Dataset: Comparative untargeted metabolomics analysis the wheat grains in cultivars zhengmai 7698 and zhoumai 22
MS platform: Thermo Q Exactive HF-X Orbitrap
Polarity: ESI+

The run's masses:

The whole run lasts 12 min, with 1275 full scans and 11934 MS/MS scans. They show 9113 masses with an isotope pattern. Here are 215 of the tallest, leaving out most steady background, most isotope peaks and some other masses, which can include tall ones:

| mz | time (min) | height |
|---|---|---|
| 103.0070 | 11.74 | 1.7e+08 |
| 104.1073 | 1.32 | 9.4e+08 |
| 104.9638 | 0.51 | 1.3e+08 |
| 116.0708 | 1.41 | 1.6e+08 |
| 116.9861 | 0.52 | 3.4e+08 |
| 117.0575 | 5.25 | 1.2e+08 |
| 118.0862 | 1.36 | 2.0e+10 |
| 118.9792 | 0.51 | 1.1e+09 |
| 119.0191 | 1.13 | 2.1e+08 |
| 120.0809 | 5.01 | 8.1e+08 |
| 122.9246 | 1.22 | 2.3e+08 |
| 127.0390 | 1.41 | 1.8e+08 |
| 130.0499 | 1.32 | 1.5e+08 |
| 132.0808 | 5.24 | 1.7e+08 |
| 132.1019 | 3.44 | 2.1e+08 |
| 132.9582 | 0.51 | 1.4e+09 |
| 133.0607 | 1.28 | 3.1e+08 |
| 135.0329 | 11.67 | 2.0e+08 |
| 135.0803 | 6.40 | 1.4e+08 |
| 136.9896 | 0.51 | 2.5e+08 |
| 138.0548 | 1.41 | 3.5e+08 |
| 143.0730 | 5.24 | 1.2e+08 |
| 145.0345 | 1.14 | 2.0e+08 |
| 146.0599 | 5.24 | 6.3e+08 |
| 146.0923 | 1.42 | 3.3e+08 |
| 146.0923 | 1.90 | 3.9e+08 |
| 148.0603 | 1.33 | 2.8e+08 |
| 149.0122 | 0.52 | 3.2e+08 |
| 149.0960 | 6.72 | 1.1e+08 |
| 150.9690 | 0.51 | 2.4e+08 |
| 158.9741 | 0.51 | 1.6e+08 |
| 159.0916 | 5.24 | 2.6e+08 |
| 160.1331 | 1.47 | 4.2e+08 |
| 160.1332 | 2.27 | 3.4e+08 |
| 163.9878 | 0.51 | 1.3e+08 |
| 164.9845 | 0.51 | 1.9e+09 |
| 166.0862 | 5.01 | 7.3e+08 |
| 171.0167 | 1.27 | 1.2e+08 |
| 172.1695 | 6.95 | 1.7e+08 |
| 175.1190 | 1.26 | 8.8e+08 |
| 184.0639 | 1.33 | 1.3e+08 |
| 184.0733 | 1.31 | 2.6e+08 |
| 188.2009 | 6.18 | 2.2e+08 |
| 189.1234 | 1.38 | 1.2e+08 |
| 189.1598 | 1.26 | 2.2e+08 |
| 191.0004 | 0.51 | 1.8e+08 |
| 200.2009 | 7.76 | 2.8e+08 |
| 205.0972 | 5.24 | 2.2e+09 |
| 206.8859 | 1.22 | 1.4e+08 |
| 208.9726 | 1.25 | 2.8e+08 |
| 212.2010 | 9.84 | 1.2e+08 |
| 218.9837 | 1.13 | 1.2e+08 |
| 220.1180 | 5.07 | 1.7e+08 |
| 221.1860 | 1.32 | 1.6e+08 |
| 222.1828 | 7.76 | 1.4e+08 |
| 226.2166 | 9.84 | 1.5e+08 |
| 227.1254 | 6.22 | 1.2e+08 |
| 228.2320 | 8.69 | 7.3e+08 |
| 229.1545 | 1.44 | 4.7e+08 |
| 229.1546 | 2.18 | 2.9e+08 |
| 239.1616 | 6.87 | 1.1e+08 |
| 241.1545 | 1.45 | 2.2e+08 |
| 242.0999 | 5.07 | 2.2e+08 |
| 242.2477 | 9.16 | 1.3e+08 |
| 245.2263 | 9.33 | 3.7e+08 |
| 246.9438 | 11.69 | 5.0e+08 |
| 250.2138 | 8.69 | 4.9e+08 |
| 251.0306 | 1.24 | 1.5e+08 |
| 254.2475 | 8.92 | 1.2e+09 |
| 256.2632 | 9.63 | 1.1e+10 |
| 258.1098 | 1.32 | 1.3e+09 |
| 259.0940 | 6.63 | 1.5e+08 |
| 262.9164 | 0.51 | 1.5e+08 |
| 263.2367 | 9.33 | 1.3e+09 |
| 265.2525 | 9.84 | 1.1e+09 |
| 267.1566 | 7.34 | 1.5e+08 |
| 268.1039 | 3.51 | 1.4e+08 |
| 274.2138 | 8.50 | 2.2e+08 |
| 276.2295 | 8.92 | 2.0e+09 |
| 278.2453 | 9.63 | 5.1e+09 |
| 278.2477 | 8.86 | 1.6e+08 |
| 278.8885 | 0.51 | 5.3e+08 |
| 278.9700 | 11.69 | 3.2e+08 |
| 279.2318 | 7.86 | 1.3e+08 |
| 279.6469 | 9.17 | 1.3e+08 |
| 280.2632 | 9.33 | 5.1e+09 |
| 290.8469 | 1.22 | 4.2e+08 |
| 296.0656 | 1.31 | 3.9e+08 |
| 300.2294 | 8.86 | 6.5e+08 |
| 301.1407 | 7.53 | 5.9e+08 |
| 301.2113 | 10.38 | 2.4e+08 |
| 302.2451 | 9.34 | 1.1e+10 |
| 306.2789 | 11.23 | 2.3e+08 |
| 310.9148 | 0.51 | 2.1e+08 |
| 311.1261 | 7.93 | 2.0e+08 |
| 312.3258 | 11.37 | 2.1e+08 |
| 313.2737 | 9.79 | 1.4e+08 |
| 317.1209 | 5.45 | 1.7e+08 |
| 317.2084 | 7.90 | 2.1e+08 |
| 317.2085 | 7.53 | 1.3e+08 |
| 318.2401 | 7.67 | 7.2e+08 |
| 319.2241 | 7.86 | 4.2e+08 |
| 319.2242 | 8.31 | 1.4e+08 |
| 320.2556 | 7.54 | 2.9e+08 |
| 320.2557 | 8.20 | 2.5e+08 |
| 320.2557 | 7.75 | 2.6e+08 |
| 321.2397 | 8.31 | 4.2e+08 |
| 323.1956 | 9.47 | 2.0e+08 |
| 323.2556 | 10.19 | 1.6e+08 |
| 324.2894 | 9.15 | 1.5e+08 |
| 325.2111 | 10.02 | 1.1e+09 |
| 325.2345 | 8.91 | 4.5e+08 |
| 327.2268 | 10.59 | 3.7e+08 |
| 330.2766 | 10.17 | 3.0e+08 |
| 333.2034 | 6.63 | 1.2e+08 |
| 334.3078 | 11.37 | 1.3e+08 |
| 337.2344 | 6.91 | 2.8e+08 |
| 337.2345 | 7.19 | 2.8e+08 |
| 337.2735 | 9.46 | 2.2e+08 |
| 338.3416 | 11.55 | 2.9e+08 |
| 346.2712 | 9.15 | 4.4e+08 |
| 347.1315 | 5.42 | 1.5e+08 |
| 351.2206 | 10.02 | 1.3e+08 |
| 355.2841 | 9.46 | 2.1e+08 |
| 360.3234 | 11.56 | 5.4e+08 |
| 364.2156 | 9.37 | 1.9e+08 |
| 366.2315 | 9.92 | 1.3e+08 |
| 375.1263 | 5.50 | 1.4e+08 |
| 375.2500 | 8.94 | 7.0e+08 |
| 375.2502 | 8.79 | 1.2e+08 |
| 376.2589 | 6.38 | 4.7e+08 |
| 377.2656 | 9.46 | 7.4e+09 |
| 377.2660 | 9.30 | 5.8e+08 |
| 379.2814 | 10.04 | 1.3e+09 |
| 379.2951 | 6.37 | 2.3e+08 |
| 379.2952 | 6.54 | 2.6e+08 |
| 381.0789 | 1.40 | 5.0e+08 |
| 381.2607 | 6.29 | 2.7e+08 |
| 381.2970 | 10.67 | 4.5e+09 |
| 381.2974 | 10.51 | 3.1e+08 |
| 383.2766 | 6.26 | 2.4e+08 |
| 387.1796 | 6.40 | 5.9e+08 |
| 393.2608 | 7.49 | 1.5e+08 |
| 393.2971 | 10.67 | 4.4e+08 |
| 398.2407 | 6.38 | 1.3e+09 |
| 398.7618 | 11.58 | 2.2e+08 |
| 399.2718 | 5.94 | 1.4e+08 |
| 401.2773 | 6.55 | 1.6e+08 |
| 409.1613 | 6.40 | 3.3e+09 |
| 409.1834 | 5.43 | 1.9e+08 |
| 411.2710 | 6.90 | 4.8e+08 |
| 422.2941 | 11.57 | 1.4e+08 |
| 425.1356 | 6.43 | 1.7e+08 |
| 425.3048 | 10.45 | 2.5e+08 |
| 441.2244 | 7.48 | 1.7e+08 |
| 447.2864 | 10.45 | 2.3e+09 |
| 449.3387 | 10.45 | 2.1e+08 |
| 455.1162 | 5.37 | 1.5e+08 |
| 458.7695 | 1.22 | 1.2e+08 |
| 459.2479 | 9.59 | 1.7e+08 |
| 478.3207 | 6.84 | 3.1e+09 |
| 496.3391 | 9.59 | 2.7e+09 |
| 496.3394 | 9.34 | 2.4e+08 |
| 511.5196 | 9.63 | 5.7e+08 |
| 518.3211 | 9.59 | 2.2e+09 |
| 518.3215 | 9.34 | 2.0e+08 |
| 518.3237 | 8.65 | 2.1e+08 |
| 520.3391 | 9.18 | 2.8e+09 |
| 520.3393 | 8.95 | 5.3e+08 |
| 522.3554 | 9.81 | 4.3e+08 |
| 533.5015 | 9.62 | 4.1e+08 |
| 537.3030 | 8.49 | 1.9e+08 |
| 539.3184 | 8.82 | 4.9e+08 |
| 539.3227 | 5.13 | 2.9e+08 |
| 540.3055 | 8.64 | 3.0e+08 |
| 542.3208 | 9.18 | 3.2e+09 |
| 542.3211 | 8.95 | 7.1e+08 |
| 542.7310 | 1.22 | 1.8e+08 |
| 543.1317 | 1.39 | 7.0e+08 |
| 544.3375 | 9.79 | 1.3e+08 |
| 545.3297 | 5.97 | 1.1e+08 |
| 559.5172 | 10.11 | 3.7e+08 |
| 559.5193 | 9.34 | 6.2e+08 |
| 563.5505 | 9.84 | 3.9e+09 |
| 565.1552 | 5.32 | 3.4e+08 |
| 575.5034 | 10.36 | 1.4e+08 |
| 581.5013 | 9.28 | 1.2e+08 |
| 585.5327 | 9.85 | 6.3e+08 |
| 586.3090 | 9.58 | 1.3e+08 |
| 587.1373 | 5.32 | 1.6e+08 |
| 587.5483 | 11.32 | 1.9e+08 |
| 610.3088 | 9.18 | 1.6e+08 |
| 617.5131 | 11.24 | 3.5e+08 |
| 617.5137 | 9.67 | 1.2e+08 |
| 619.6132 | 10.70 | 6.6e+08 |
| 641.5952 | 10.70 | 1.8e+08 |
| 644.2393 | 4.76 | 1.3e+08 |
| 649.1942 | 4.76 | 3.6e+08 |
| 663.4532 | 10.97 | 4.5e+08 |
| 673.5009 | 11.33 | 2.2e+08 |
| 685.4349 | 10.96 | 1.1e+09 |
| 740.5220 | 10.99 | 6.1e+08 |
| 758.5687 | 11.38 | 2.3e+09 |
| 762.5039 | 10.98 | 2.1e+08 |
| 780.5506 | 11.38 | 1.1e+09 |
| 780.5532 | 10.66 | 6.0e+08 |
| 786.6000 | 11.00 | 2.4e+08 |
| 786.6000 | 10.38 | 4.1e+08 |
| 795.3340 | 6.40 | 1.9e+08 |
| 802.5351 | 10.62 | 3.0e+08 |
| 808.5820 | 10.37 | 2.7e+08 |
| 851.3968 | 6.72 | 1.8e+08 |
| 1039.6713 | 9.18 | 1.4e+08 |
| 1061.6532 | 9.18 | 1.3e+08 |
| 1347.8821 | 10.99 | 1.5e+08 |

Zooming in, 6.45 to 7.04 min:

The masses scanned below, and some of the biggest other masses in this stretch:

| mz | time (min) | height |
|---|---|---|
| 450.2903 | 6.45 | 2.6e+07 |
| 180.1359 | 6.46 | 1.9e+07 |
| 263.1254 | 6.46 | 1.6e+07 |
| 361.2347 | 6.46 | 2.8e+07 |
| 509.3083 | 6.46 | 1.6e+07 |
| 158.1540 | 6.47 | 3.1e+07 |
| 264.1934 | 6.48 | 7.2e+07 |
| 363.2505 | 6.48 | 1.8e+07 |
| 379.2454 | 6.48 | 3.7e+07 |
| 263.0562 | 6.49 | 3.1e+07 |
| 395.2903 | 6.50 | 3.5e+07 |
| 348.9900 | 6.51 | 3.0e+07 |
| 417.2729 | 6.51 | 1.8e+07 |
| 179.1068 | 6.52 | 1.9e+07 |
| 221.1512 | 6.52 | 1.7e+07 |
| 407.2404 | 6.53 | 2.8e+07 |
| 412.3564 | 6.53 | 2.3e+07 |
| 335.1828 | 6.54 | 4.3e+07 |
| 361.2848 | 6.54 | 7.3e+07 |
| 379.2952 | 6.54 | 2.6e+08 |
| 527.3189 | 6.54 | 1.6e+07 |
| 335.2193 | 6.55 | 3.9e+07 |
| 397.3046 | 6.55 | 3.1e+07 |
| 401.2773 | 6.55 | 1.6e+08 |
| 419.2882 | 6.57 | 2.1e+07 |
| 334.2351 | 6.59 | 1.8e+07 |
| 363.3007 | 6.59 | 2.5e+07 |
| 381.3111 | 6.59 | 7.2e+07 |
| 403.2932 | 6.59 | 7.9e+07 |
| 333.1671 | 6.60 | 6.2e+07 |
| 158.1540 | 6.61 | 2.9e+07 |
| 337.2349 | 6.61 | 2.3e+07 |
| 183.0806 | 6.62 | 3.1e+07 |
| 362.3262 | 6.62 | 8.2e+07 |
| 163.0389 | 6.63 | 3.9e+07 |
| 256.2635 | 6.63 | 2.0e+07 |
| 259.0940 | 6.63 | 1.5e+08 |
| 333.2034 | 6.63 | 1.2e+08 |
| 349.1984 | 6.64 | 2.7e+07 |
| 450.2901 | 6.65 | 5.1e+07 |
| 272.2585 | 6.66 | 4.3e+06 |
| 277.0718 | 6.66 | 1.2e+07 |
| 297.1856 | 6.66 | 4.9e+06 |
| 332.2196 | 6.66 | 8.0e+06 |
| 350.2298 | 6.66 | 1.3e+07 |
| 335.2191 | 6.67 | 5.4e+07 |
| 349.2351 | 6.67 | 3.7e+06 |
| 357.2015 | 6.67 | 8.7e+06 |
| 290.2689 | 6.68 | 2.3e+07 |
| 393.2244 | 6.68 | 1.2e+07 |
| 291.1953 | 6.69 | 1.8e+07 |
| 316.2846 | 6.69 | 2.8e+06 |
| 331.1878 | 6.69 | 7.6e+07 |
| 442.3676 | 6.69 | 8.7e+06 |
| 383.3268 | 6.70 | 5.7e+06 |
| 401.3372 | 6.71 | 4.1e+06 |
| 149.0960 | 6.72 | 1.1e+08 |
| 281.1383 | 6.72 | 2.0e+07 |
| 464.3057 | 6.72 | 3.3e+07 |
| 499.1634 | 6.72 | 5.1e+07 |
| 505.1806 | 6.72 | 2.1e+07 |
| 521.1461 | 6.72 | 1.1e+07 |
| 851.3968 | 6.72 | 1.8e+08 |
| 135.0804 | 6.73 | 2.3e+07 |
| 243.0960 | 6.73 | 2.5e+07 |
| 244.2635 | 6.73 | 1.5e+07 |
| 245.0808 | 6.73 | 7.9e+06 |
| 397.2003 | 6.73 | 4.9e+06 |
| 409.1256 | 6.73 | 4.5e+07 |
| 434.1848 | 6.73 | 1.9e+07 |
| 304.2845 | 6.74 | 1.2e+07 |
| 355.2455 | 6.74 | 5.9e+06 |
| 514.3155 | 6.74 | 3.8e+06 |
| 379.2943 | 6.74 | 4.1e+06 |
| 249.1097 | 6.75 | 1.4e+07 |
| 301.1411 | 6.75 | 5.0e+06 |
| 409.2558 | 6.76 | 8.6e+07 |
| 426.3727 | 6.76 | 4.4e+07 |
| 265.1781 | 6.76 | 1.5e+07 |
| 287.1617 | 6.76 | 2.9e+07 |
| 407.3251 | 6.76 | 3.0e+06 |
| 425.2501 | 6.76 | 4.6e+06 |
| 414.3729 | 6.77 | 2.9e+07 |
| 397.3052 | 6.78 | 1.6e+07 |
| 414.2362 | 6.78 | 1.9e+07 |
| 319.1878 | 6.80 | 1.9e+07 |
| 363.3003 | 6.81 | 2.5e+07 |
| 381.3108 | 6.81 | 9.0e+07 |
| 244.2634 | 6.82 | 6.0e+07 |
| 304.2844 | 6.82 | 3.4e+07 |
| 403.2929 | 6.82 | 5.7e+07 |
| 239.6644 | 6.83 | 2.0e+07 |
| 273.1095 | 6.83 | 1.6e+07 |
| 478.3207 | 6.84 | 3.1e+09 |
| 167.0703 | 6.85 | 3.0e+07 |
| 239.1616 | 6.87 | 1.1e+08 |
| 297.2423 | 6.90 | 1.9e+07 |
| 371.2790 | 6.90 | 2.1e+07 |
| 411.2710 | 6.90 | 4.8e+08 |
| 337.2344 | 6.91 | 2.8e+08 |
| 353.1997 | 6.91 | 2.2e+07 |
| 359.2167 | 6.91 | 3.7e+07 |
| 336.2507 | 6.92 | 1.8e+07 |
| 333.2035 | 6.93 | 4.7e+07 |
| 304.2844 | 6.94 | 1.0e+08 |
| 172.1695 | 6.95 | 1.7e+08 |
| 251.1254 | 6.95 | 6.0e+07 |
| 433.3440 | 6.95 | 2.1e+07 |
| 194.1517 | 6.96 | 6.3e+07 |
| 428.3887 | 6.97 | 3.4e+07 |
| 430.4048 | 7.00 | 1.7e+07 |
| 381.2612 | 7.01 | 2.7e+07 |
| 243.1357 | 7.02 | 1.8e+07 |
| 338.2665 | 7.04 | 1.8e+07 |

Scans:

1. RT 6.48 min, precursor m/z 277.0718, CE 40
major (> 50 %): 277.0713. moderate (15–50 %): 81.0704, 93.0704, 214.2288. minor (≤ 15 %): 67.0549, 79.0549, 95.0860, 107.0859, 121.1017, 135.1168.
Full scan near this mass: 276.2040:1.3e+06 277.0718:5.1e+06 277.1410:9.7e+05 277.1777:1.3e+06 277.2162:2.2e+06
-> Ion formula probably C14H13O6+. This spectrum alone may not be enough to confirm it. The spectrum may be mixed.

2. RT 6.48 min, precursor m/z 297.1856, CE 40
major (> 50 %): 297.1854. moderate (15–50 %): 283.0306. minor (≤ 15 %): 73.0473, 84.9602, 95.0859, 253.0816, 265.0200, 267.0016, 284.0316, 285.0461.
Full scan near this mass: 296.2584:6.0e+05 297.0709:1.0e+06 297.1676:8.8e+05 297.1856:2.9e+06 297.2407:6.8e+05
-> Ion formula probably C20H25O2+. This spectrum alone may not be enough to confirm it. The spectrum may be mixed.

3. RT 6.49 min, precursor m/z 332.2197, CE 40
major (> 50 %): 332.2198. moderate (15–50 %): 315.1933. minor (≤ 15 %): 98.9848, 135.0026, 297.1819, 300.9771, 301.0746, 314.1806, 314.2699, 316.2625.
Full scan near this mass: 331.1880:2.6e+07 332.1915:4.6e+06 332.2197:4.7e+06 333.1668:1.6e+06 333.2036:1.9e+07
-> Neutral losses: NH3 to 315.1933. Ranked ion formulas (unconfirmed): C18H31NNaO3+ 0.10. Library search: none. The spectrum may be mixed.

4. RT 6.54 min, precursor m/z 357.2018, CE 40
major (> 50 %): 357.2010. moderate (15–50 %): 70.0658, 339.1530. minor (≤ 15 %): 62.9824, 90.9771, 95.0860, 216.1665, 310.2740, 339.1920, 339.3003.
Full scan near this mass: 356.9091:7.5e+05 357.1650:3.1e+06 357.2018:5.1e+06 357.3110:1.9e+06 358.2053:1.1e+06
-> By mass alone: 95.0860 C7H11+, 70.0658 C4H8N+. Commonly read as 70.0658 (proline immonium), though other structures fit. No formula scored well. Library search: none. The spectrum may be mixed.

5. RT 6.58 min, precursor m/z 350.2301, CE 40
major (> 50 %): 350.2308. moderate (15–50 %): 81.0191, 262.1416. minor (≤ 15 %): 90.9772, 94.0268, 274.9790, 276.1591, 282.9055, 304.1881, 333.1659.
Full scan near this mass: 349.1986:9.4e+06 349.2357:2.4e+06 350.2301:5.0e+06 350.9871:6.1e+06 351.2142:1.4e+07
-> Ion formula probably C18H33NNaO4+. This ion alone may not settle the call. Estimated probability 0.75.
Annotated peaks:
- m/z 94.0268 C3H5NNaO+
- m/z 262.1416 C13H21NNaO3+
- m/z 304.1881 C16H27NNaO3+
- m/z 350.2308 C18H33NNaO4+ (precursor)

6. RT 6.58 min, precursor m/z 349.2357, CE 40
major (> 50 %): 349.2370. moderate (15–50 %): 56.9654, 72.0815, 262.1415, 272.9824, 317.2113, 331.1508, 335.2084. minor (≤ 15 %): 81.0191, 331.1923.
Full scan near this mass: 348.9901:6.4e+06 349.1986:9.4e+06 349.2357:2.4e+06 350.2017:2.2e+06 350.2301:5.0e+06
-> Neutral losses: CH4O to 317.2113. By mass alone: 72.0815 C4H10N+. No formula scored well. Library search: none. The spectrum may be mixed.

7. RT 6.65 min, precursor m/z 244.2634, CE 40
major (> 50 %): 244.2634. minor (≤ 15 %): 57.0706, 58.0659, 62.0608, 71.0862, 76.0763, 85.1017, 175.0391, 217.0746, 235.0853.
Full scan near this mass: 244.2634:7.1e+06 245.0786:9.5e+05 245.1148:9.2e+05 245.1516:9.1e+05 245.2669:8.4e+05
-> Ion formula C15H34NO+; adduct and structure open. Estimated probability 1.00.
Annotated peaks:
- m/z 57.0706 C4H9+
- m/z 58.0659 C3H8N+
- m/z 62.0608 C2H8NO+
- m/z 71.0862 C5H11+
- m/z 76.0763 C3H10NO+
- m/z 85.1017 C6H13+
- m/z 244.2634 C15H34NO+ (precursor)

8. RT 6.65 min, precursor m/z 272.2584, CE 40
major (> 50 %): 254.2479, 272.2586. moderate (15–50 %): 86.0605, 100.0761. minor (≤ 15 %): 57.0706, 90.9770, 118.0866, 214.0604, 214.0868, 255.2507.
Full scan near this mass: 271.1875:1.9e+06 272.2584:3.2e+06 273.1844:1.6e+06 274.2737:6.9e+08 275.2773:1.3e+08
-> Likely formula C16H33NO2 ([M+H]+, ion C16H34NO2+). Estimated probability 0.77.
Chance of each structure for C16H33NO2 [M+H]+:
- 11% CCCCCCCCCCCCN1CCOC(O)C1 (in silico)
- 89% none of these
Annotated peaks:
- m/z 57.0706 C4H9+
- m/z 86.0605 C4H8NO+
- m/z 100.0761 C5H10NO+
- m/z 118.0866 C5H12NO2+
- m/z 254.2479 C16H32NO+
- m/z 272.2586 C16H34NO2+ (precursor)

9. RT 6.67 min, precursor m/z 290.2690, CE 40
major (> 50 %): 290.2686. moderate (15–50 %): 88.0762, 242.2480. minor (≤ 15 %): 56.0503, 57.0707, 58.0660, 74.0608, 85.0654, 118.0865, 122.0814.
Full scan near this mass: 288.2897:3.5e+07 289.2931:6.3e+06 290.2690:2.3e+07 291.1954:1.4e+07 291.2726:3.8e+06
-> Ion formula C16H36NO3+; adduct and structure open. Estimated probability 0.99.
Annotated peaks:
- m/z 56.0503 C3H6N+
- m/z 57.0707 C4H9+
- m/z 58.0660 C3H8N+
- m/z 74.0608 C3H8NO+
- m/z 85.0654 C5H9O+
- m/z 88.0762 C4H10NO+
- m/z 118.0865 C5H12NO2+
- m/z 122.0814 C4H12NO3+
- m/z 242.2480 C15H32NO+
- m/z 290.2686 C16H36NO3+ (precursor)

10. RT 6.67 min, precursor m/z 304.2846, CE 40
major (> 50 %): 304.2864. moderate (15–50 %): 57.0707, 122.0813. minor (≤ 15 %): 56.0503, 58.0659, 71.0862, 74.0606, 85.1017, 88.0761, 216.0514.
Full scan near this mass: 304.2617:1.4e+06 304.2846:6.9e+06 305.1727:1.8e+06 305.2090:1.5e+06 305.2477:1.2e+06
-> Ion formula C17H38NO3+; adduct and structure open. Estimated probability 0.97. Class: Organonitrogen compounds.
Annotated peaks:
- m/z 56.0503 C3H6N+
- m/z 57.0707 C4H9+
- m/z 58.0659 C3H8N+
- m/z 71.0862 C5H11+
- m/z 74.0606 C3H8NO+
- m/z 85.1017 C6H13+
- m/z 88.0761 C4H10NO+
- m/z 122.0813 C4H12NO3+
- m/z 304.2864 C17H38NO3+ (precursor)

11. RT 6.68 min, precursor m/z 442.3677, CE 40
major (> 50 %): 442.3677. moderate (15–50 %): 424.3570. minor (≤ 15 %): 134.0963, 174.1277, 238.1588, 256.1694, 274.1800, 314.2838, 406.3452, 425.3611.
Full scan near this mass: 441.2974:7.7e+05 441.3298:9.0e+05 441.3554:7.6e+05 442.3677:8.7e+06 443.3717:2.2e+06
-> Ion formula C29H48NO2+; adduct and structure open. Estimated probability 0.98.
Annotated peaks:
- m/z 134.0963 C9H12N+
- m/z 174.1277 C12H16N+
- m/z 238.1588 C17H20N+
- m/z 256.1694 C17H22NO+
- m/z 274.1800 C17H24NO2+
- m/z 314.2838 C22H36N+
- m/z 424.3570 C29H46NO+
- m/z 442.3677 C29H48NO2+ (precursor)

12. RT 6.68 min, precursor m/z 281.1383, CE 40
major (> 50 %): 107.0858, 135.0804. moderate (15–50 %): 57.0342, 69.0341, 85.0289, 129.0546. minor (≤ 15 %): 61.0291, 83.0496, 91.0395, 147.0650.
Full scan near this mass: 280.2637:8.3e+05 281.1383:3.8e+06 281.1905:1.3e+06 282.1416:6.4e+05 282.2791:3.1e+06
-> Ion formula C15H21O5+; adduct and structure open. Estimated probability 1.00.
Chance of each structure for C15H22O6 [M+H-H2O]+:
- 27% Cc1ccc(C2OC(CO)C(O)C(C(O)CO)O2)cc1C
- 9% Cc1ccc(C2OCC(O)C(C(O)C(O)CO)O2)cc1C
- 7% Cc1ccc(C2OCC(O)C(C(O)C(O)CO)O2)c(C)c1
- 57% none of these
Annotated peaks:
- m/z 57.0342 C3H5O+
- m/z 61.0291 C2H5O2+
- m/z 69.0341 C4H5O+
- m/z 83.0496 C5H7O+
- m/z 85.0289 C4H5O2+
- m/z 91.0395 C3H7O3+
- m/z 107.0858 C8H11+
- m/z 129.0546 C6H9O3+
- m/z 135.0804 C9H11O+
- m/z 147.0650 C6H11O4+

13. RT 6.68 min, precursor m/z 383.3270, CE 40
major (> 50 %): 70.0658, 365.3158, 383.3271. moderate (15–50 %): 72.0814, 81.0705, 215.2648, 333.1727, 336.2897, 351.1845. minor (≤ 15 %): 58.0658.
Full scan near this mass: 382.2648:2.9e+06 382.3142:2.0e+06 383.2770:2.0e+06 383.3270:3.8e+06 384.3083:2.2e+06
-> Ion formula C22H43N2O3+; adduct and structure open. Estimated probability 0.94.
Annotated peaks:
- m/z 58.0658 C3H8N+
- m/z 70.0658 C4H8N+
- m/z 72.0814 C4H10N+
- m/z 81.0705 C6H9+
- m/z 336.2897 C21H38NO2+
- m/z 365.3158 C22H41N2O2+
- m/z 383.3271 C22H43N2O3+ (precursor)

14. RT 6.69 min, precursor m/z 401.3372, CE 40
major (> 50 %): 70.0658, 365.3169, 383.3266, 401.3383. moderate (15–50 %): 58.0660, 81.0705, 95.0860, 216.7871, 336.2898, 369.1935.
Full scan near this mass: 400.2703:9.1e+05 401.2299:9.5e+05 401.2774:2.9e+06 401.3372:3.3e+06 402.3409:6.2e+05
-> Likely formula C22H44N2O4 ([M+H]+, ion C22H45N2O4+). Estimated probability 0.92.
Annotated peaks:
- m/z 58.0660 C3H8N+
- m/z 70.0658 C4H8N+
- m/z 81.0705 C6H9+
- m/z 95.0860 C7H11+
- m/z 336.2898 C21H38NO2+
- m/z 365.3169 C22H41N2O2+
- m/z 383.3266 C22H43N2O3+
- m/z 401.3383 C22H45N2O4+ (precursor)

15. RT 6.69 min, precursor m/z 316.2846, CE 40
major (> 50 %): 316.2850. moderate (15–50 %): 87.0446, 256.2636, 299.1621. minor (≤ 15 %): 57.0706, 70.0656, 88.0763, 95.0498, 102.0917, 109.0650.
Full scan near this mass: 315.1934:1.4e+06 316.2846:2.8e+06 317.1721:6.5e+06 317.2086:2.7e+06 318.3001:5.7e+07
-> Ion formula C18H38NO3+; adduct and structure open. Estimated probability 0.99.
Chance of each structure for C18H37NO3 [M+H]+:
- 28% 2-[dodecyl(2-hydroxyethyl)amino]ethyl acetate, CCCCCCCCCCCCN(CCO)CCOC(C)=O
- 72% none of these
Annotated peaks:
- m/z 57.0706 C4H9+
- m/z 70.0656 C4H8N+
- m/z 87.0446 C4H7O2+
- m/z 88.0763 C4H10NO+
- m/z 95.0498 C6H7O+
- m/z 102.0917 C5H12NO+
- m/z 109.0650 C7H9O+
- m/z 256.2636 C16H34NO+
- m/z 316.2850 C18H38NO3+ (precursor)

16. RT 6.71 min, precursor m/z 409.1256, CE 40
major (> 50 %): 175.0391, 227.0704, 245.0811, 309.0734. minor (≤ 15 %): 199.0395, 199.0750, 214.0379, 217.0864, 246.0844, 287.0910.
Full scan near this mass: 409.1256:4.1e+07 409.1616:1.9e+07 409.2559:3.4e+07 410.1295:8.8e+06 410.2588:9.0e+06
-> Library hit: (9-acetyloxy-8,8-dimethyl-2-oxo-9,10-dihydropyrano[2,3-f]chromen-10-yl) (Z)-2-methylbut-2-enoate; C21H22O7; [M+Na]+; CC1(C)Oc2ccc3ccc(=O)oc3c2C(OC(=O)C(C)=CC)C1OC(C)=O.
Annotated peaks:
- m/z 175.0391 C10H7O3+
- m/z 199.0395 C12H7O3+
- m/z 199.0750 C13H11O2+
- m/z 217.0864 C13H13O3+
- m/z 227.0704 C14H11O3+
- m/z 245.0811 C14H13O4+
- m/z 309.0734 C16H14NaO5+

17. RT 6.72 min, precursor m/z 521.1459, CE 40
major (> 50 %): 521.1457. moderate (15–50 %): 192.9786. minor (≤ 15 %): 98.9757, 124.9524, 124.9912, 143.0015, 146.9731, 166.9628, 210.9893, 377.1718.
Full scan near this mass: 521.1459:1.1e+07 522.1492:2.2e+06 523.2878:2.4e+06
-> No formula scored well. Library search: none.

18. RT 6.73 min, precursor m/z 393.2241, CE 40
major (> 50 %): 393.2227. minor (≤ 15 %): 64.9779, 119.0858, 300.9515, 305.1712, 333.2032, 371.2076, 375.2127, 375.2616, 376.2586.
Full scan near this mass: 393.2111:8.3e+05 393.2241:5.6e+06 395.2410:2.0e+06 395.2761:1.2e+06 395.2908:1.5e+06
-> Neutral losses: C2H4O2 to 333.2032. By mass alone: 119.0858 C9H11+. No formula scored well. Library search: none.

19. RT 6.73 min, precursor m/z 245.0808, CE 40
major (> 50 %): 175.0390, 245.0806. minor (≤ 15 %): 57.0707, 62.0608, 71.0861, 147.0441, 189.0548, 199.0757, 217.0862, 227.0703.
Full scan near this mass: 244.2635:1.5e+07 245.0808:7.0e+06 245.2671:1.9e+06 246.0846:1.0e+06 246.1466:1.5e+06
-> Ion formula C14H13O4+; adduct and structure open. Estimated probability 1.00.
Annotated peaks:
- m/z 147.0441 C9H7O2+
- m/z 175.0390 C10H7O3+
- m/z 189.0548 C11H9O3+
- m/z 199.0757 C13H11O2+
- m/z 217.0862 C13H13O3+
- m/z 227.0703 C14H11O3+
- m/z 245.0806 C14H13O4+ (precursor)

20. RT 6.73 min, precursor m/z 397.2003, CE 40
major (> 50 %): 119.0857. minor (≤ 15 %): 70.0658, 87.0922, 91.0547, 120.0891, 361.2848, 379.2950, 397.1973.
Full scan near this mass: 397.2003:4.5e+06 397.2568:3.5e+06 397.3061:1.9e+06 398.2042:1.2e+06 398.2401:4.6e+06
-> Ion formula C24H29O5+; adduct and structure open. Estimated probability 0.96.
Chance of each structure for C24H30O6 [M+H-H2O]+:
- 21% Dimethyldibenzylidene sorbitol, Cc1ccc(C2OC3COC(c4ccc(C)c(C)c4)OC3C(C(O)CO)O2)cc1C
- 7% Cc1ccc(C)c(C2OC3COC(c4cc(C)ccc4C)OC3C(C(O)CO)O2)c1
- 72% none of these
Annotated peaks:
- m/z 119.0857 C9H11+

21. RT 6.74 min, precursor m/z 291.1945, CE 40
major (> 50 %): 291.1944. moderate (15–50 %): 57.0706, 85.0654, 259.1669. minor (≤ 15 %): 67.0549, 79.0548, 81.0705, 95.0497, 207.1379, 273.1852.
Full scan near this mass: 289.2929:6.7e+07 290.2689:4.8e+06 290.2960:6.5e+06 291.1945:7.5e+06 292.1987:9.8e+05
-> Neutral losses: H2O to 273.1852. By mass alone: 95.0497 C6H7O+, 85.0654 C5H9O+, 81.0705 C6H9+, 79.0548 C6H7+, 67.0549 C5H7+, 57.0706 C4H9+. No formula scored well. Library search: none.

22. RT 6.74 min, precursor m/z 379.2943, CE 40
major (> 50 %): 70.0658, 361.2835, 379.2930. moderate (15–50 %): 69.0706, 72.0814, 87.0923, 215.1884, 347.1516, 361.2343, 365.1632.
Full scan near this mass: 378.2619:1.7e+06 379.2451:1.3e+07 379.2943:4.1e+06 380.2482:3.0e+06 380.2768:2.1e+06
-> Ion formula probably C22H39N2O3+. A better scan would help confirm this. Estimated probability 0.76. The spectrum may be mixed.
Annotated peaks:
- m/z 69.0706 C5H9+
- m/z 70.0658 C4H8N+
- m/z 72.0814 C4H10N+
- m/z 87.0923 C4H11N2+
- m/z 379.2930 C22H39N2O3+ (precursor)

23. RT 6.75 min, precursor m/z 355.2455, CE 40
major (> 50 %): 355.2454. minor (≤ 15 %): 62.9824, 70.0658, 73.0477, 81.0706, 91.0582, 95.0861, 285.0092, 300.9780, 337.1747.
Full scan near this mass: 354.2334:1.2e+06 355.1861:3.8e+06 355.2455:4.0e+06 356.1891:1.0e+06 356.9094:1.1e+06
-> By mass alone: 95.0861 C7H11+, 81.0706 C6H9+, 70.0658 C4H8N+. Commonly read as 70.0658 (proline immonium), though other structures fit. No formula scored well. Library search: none.

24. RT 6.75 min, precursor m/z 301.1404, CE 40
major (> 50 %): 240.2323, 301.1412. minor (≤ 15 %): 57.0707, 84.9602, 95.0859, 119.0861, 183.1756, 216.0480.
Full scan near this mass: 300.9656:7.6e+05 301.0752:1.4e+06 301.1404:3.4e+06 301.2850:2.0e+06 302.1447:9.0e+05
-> Ion formula probably C16H22NaO4+. A better scan would help confirm this. The spectrum may be mixed.

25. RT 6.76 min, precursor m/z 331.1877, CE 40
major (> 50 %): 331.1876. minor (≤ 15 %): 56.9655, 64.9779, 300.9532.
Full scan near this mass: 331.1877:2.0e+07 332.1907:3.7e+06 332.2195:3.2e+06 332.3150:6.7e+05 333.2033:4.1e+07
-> Ion formula probably C18H28NaO4+.

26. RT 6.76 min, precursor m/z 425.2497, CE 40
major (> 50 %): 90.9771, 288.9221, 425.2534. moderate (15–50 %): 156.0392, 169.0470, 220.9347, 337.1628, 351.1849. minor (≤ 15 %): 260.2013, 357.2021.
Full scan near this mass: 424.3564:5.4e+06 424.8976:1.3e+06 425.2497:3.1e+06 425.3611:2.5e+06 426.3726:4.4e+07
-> No formula scored well. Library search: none. The spectrum may be mixed.

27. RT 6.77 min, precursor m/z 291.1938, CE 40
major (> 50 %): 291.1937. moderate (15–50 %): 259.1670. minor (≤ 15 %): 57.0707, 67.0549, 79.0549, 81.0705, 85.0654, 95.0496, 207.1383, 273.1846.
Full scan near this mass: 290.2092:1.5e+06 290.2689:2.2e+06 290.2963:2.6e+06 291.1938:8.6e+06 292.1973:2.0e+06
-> Neutral losses: H2O to 273.1846. By mass alone: 95.0496 C6H7O+, 85.0654 C5H9O+, 81.0705 C6H9+, 79.0549 C6H7+, 67.0549 C5H7+, 57.0707 C4H9+. No formula scored well. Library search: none.

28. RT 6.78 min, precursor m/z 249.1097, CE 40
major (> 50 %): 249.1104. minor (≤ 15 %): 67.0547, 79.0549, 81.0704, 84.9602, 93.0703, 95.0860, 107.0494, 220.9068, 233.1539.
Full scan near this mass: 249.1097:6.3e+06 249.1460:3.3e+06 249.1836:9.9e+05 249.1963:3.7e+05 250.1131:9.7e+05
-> By mass alone: 107.0494 C7H7O+, 95.0860 C7H11+, 93.0703 C7H9+, 81.0704 C6H9+, 79.0549 C6H7+, 67.0547 C5H7+. No formula scored well. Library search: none.

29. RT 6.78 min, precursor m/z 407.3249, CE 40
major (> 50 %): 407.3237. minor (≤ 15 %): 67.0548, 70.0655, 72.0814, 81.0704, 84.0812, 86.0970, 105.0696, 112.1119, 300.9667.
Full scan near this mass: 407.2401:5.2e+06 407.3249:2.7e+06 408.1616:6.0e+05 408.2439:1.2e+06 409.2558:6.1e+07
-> Likely formula C22H44N2O3 ([M+Na]+, ion C22H44N2NaO3+). This ion alone may not settle the call. Estimated probability 0.91.
Annotated peaks:
- m/z 67.0548 C5H7+
- m/z 70.0655 C4H8N+
- m/z 72.0814 C4H10N+
- m/z 81.0704 C6H9+
- m/z 84.0812 C5H10N+
- m/z 86.0970 C5H12N+
- m/z 105.0696 C8H9+
- m/z 112.1119 C7H14N+
- m/z 407.3237 C22H44N2NaO3+ (precursor)

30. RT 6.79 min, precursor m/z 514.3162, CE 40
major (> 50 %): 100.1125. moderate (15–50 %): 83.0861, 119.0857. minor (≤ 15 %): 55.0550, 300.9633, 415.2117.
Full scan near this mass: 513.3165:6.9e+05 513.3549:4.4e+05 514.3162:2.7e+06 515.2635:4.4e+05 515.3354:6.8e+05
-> Ion formula probably C30H44NO6+. Estimated probability 0.81.
Annotated peaks:
- m/z 55.0550 C4H7+
- m/z 83.0861 C6H11+
- m/z 100.1125 C6H14N+
- m/z 119.0857 C9H11+
- m/z 415.2117 C24H31O6+

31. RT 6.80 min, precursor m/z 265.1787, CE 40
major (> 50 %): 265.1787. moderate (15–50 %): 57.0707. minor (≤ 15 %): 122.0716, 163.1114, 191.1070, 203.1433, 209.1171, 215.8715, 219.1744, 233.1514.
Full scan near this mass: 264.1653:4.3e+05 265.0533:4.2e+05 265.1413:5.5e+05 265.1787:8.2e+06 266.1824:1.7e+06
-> Ion formula probably C14H26NaO3+. Estimated probability 0.63.
Annotated peaks:
- m/z 57.0707 C4H9+
- m/z 163.1114 C11H15O+
- m/z 233.1514 C13H22NaO2+
- m/z 265.1787 C14H26NaO3+ (precursor)

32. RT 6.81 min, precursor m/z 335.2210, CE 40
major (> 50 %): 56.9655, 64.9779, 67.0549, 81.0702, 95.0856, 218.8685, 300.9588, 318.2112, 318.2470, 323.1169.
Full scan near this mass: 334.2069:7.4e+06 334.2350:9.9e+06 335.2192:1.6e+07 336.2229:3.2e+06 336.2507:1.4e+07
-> Ion formula probably C20H31O4+. A better scan would help confirm this. Some main peaks are unassigned, so the spectrum may be mixed.

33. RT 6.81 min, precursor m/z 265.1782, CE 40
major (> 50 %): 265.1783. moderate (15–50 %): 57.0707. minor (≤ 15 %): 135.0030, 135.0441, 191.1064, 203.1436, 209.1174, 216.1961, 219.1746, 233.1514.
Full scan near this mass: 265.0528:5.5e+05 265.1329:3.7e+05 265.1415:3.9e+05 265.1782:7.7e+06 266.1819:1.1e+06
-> Ion formula probably C14H26NaO3+. Estimated probability 0.63.
Annotated peaks:
- m/z 57.0707 C4H9+
- m/z 233.1514 C13H22NaO2+
- m/z 265.1783 C14H26NaO3+ (precursor)

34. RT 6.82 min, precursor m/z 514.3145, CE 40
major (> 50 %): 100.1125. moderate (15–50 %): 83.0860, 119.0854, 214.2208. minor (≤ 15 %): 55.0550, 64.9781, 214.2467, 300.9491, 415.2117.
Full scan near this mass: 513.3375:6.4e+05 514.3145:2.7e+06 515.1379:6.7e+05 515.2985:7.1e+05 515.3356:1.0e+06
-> Ion formula probably C30H44NO6+. Estimated probability 0.81.
Annotated peaks:
- m/z 55.0550 C4H7+
- m/z 83.0860 C6H11+
- m/z 100.1125 C6H14N+
- m/z 119.0854 C9H11+
- m/z 415.2117 C24H31O6+

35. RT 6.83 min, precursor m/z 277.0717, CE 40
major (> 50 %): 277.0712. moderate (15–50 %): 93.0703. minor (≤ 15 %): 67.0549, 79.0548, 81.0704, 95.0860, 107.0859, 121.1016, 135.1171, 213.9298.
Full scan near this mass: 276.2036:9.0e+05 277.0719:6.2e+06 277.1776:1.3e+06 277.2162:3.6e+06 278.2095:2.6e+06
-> By mass alone: 107.0859 C8H11+, 93.0703 C7H9+, 81.0704 C6H9+, 79.0548 C6H7+, 67.0549 C5H7+. No formula scored well. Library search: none.

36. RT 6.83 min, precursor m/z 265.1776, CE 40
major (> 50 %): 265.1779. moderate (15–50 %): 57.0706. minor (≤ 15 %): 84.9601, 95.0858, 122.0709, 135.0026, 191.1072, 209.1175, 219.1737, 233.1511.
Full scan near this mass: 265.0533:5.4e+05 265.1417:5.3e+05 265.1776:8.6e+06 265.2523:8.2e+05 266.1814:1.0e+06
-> Ion formula probably C14H26NaO3+. Estimated probability 0.63.
Annotated peaks:
- m/z 57.0706 C4H9+
- m/z 95.0858 C7H11+
- m/z 233.1511 C13H22NaO2+
- m/z 265.1779 C14H26NaO3+ (precursor)

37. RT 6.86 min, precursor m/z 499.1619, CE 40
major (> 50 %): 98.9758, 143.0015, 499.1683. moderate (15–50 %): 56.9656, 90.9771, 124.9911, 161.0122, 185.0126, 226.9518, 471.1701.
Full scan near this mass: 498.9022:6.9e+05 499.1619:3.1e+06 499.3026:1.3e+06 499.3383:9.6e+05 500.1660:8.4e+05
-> No formula scored well. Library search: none.

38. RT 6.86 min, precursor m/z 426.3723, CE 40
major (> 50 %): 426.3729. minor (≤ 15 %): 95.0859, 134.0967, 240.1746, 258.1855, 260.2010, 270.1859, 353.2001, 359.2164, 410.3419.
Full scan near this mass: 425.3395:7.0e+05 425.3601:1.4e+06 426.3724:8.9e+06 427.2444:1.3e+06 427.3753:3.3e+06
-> Ion formula probably C29H48NO+. A better scan would help confirm this. Estimated probability 0.75.
Annotated peaks:
- m/z 95.0859 C7H11+
- m/z 134.0967 C9H12N+
- m/z 240.1746 C17H22N+
- m/z 258.1855 C17H24NO+
- m/z 260.2010 C17H26NO+
- m/z 270.1859 C18H24NO+
- m/z 410.3419 C28H44NO+
- m/z 426.3729 C29H48NO+ (precursor)

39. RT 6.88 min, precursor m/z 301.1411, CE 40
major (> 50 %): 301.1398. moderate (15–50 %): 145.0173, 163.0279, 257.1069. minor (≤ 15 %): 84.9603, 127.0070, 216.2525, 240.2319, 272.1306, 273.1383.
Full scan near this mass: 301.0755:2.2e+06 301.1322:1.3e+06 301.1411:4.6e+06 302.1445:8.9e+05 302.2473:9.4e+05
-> No formula scored well. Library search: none. The spectrum may be mixed.

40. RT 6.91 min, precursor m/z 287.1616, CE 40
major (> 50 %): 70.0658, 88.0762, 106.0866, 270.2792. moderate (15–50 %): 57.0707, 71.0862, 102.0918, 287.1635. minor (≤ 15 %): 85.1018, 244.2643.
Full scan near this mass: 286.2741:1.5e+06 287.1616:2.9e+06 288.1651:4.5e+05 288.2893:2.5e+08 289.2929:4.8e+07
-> By mass alone: 106.0866 C4H12NO2+, 102.0918 C5H12NO+, 88.0762 C4H10NO+, 85.1018 C6H13+, 71.0862 C5H11+, 70.0658 C4H8N+, 57.0707 C4H9+. Commonly read as 70.0658 (proline immonium), though other structures fit. No formula scored well. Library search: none.

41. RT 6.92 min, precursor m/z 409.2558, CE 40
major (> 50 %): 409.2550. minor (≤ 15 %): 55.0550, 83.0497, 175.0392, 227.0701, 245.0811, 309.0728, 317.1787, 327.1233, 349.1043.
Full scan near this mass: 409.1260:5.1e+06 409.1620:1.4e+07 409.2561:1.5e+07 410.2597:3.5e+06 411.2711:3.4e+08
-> Ion formula probably C21H38NaO6+. This ion alone may not settle the call. The spectrum may be mixed.

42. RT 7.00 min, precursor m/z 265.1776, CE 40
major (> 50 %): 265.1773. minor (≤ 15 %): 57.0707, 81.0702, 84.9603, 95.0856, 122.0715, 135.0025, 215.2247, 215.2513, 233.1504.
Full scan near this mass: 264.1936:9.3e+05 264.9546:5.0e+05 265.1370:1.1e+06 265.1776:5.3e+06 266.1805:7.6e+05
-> Ion formula probably C14H26NaO3+.

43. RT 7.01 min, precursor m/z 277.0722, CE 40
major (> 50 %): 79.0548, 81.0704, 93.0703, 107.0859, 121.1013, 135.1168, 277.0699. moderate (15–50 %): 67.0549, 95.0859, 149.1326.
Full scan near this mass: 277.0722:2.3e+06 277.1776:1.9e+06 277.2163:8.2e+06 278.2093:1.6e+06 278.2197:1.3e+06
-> By mass alone: 135.1168 C10H15+, 121.1013 C9H13+, 107.0859 C8H11+, 95.0859 C7H11+, 93.0703 C7H9+, 81.0704 C6H9+, 79.0548 C6H7+, 67.0549 C5H7+. Ranked ion formulas (unconfirmed): C15H17OS2+ 0.36. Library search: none. The spectrum may be mixed.

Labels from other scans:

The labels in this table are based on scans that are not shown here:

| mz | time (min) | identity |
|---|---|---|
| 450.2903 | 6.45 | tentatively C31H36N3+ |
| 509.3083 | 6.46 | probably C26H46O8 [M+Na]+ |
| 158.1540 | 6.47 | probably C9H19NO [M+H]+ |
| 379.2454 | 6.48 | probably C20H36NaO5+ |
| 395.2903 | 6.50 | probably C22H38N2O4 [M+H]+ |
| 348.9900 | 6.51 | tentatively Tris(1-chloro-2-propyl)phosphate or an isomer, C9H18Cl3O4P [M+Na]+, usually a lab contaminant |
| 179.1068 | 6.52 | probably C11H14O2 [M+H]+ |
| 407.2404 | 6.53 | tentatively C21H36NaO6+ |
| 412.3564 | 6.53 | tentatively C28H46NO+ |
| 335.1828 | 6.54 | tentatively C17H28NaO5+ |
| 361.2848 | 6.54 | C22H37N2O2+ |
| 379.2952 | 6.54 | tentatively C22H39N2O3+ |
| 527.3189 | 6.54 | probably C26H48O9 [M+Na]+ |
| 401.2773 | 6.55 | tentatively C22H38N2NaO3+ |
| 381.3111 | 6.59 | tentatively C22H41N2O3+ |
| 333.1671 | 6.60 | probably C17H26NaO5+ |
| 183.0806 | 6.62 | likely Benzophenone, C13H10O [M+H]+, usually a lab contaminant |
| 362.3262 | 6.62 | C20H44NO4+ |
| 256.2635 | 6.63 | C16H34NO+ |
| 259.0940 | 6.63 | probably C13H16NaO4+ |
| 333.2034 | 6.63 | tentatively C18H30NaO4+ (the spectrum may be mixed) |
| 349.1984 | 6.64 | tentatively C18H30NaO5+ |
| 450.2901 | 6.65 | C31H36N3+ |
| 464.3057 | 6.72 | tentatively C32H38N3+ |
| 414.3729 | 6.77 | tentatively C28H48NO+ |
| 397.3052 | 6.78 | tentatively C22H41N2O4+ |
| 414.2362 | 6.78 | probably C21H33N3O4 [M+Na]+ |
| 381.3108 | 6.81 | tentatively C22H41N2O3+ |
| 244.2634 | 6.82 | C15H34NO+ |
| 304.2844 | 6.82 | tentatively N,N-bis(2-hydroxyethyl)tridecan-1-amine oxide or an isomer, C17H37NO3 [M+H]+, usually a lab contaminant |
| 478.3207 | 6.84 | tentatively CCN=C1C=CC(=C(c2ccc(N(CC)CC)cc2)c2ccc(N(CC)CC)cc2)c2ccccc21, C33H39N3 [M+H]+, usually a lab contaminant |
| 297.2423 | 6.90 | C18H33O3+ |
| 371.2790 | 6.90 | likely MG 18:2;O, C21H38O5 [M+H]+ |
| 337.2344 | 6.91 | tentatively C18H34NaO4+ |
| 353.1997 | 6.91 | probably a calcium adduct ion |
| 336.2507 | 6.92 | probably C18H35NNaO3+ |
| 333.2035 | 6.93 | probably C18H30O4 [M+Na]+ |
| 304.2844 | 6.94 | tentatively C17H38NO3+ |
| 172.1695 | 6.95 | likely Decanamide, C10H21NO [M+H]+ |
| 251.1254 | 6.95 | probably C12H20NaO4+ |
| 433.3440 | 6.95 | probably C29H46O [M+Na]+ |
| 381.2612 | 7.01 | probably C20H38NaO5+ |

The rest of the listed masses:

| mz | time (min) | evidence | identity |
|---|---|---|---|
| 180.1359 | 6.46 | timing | probably [M+Na]+ of the molecule that gives 158.1540 (C9H19NO) |
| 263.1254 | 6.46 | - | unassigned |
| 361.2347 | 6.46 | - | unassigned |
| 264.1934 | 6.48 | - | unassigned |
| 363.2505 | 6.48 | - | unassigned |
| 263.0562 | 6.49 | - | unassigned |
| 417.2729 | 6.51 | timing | probably [M+Na]+ of the molecule that gives 395.2903 (C22H38N2O4) |
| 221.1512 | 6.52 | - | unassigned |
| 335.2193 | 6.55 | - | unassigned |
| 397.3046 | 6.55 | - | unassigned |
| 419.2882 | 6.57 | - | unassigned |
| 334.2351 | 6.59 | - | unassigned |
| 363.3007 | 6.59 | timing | probably [M+H-H2O]+ of the molecule that gives 381.3111 (tentatively C22H40N2O3) |
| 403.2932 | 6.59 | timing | probably [M+Na]+ of the molecule that gives 381.3111 (tentatively C22H40N2O3) |
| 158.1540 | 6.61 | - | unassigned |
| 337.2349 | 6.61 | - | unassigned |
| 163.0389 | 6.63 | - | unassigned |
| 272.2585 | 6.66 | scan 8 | probably C16H33NO2 [M+H]+ |
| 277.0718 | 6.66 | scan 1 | tentatively C14H13O6+ (the spectrum may be mixed) |
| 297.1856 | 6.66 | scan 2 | tentatively C20H25O2+ (the spectrum may be mixed) |
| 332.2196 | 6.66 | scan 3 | unassigned |
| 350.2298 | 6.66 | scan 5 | tentatively C18H33NNaO4+ |
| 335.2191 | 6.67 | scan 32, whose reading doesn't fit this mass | unassigned |
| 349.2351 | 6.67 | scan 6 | unassigned |
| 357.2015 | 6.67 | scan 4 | unassigned |
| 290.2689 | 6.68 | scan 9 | C16H36NO3+ |
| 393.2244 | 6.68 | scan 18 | unassigned |
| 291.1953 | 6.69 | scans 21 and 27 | unassigned |
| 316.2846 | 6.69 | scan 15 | C18H38NO3+ |
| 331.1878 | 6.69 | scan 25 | tentatively C18H28NaO4+ |
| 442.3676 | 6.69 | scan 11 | C29H48NO2+ |
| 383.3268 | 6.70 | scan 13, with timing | probably [M+H-H2O]+ of the molecule that gives 401.3372 (C22H44N2O4) |
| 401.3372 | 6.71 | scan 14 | probably C22H44N2O4 [M+H]+ |
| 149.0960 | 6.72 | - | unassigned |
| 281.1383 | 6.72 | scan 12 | C15H21O5+ |
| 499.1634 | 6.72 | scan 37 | unassigned |
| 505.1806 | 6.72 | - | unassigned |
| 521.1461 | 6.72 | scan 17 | unassigned |
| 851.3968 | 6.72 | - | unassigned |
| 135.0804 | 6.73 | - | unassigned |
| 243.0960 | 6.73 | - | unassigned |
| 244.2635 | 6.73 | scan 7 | C15H34NO+ |
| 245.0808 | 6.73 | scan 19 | C14H13O4+ |
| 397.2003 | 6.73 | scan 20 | C24H29O5+ |
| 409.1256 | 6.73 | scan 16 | putatively (9-acetyloxy-8,8-dimethyl-2-oxo-9,10-dihydropyrano[2,3-f]chromen-10-yl) (Z)-2-methylbut-2-enoate, C21H22O7 [M+Na]+ |
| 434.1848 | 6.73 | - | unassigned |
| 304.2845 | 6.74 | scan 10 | C17H38NO3+ |
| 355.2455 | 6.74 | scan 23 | unassigned |
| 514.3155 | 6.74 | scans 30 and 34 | tentatively C30H44NO6+ |
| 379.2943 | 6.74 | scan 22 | tentatively C22H39N2O3+ (the spectrum may be mixed) |
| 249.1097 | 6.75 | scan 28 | unassigned |
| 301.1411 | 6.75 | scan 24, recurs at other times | tentatively C16H22NaO4+ (the spectrum may be mixed) (perhaps background, or a peak's tail) |
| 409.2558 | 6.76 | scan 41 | tentatively C21H38NaO6+ (the spectrum may be mixed) |
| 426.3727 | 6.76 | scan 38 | tentatively C29H48NO+ |
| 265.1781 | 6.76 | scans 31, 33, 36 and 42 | tentatively C14H26NaO3+ |
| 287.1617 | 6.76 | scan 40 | unassigned |
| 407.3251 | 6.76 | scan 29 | probably C22H44N2O3 [M+Na]+ |
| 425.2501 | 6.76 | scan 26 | unassigned |
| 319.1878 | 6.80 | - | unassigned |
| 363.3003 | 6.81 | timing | probably [M+H-H2O]+ of the molecule that gives 381.3108 (tentatively C22H40N2O3) |
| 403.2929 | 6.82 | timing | probably [M+Na]+ of the molecule that gives 381.3108 (tentatively C22H40N2O3) |
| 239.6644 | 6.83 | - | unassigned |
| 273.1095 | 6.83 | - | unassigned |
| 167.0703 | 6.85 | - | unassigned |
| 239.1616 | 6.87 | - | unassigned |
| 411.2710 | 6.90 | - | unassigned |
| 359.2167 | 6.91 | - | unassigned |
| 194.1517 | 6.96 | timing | probably [M+Na]+ of the molecule that gives 172.1695 (likely Decanamide) |
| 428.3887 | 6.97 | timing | probably [M+NH4]+ of the molecule that gives 433.3440 (C29H46O) |
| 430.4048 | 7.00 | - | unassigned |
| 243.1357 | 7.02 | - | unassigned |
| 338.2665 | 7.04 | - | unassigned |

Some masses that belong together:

- At 6.47 min, 2 masses probably come from one molecule, C9H19NO: 158.1540 [M+H]+ and 180.1359 [M+Na]+.
- At 6.50 min, 2 masses probably come from one molecule, C22H38N2O4: 395.2903 [M+H]+ and 417.2729 [M+Na]+.
- At 6.59 min, 3 masses probably come from one molecule, C22H40N2O3: 381.3111 [M+H]+, 403.2932 [M+Na]+ and 363.3007 [M+H-H2O]+.
- At 6.71 min, 2 masses probably come from one molecule, C22H44N2O4: 401.3372 [M+H]+ and 383.3268 [M+H-H2O]+.
- At 6.81 min, 3 masses probably come from one molecule, C22H40N2O3: 381.3108 [M+H]+, 403.2929 [M+Na]+ and 363.3003 [M+H-H2O]+.
- At 6.95 min, 2 masses probably come from one molecule, likely Decanamide (C10H21NO): 172.1695 [M+H]+ and 194.1517 [M+Na]+.
- At 6.95 min, 2 masses probably come from one molecule, C29H46O: 433.3440 [M+Na]+ and 428.3887 [M+NH4]+.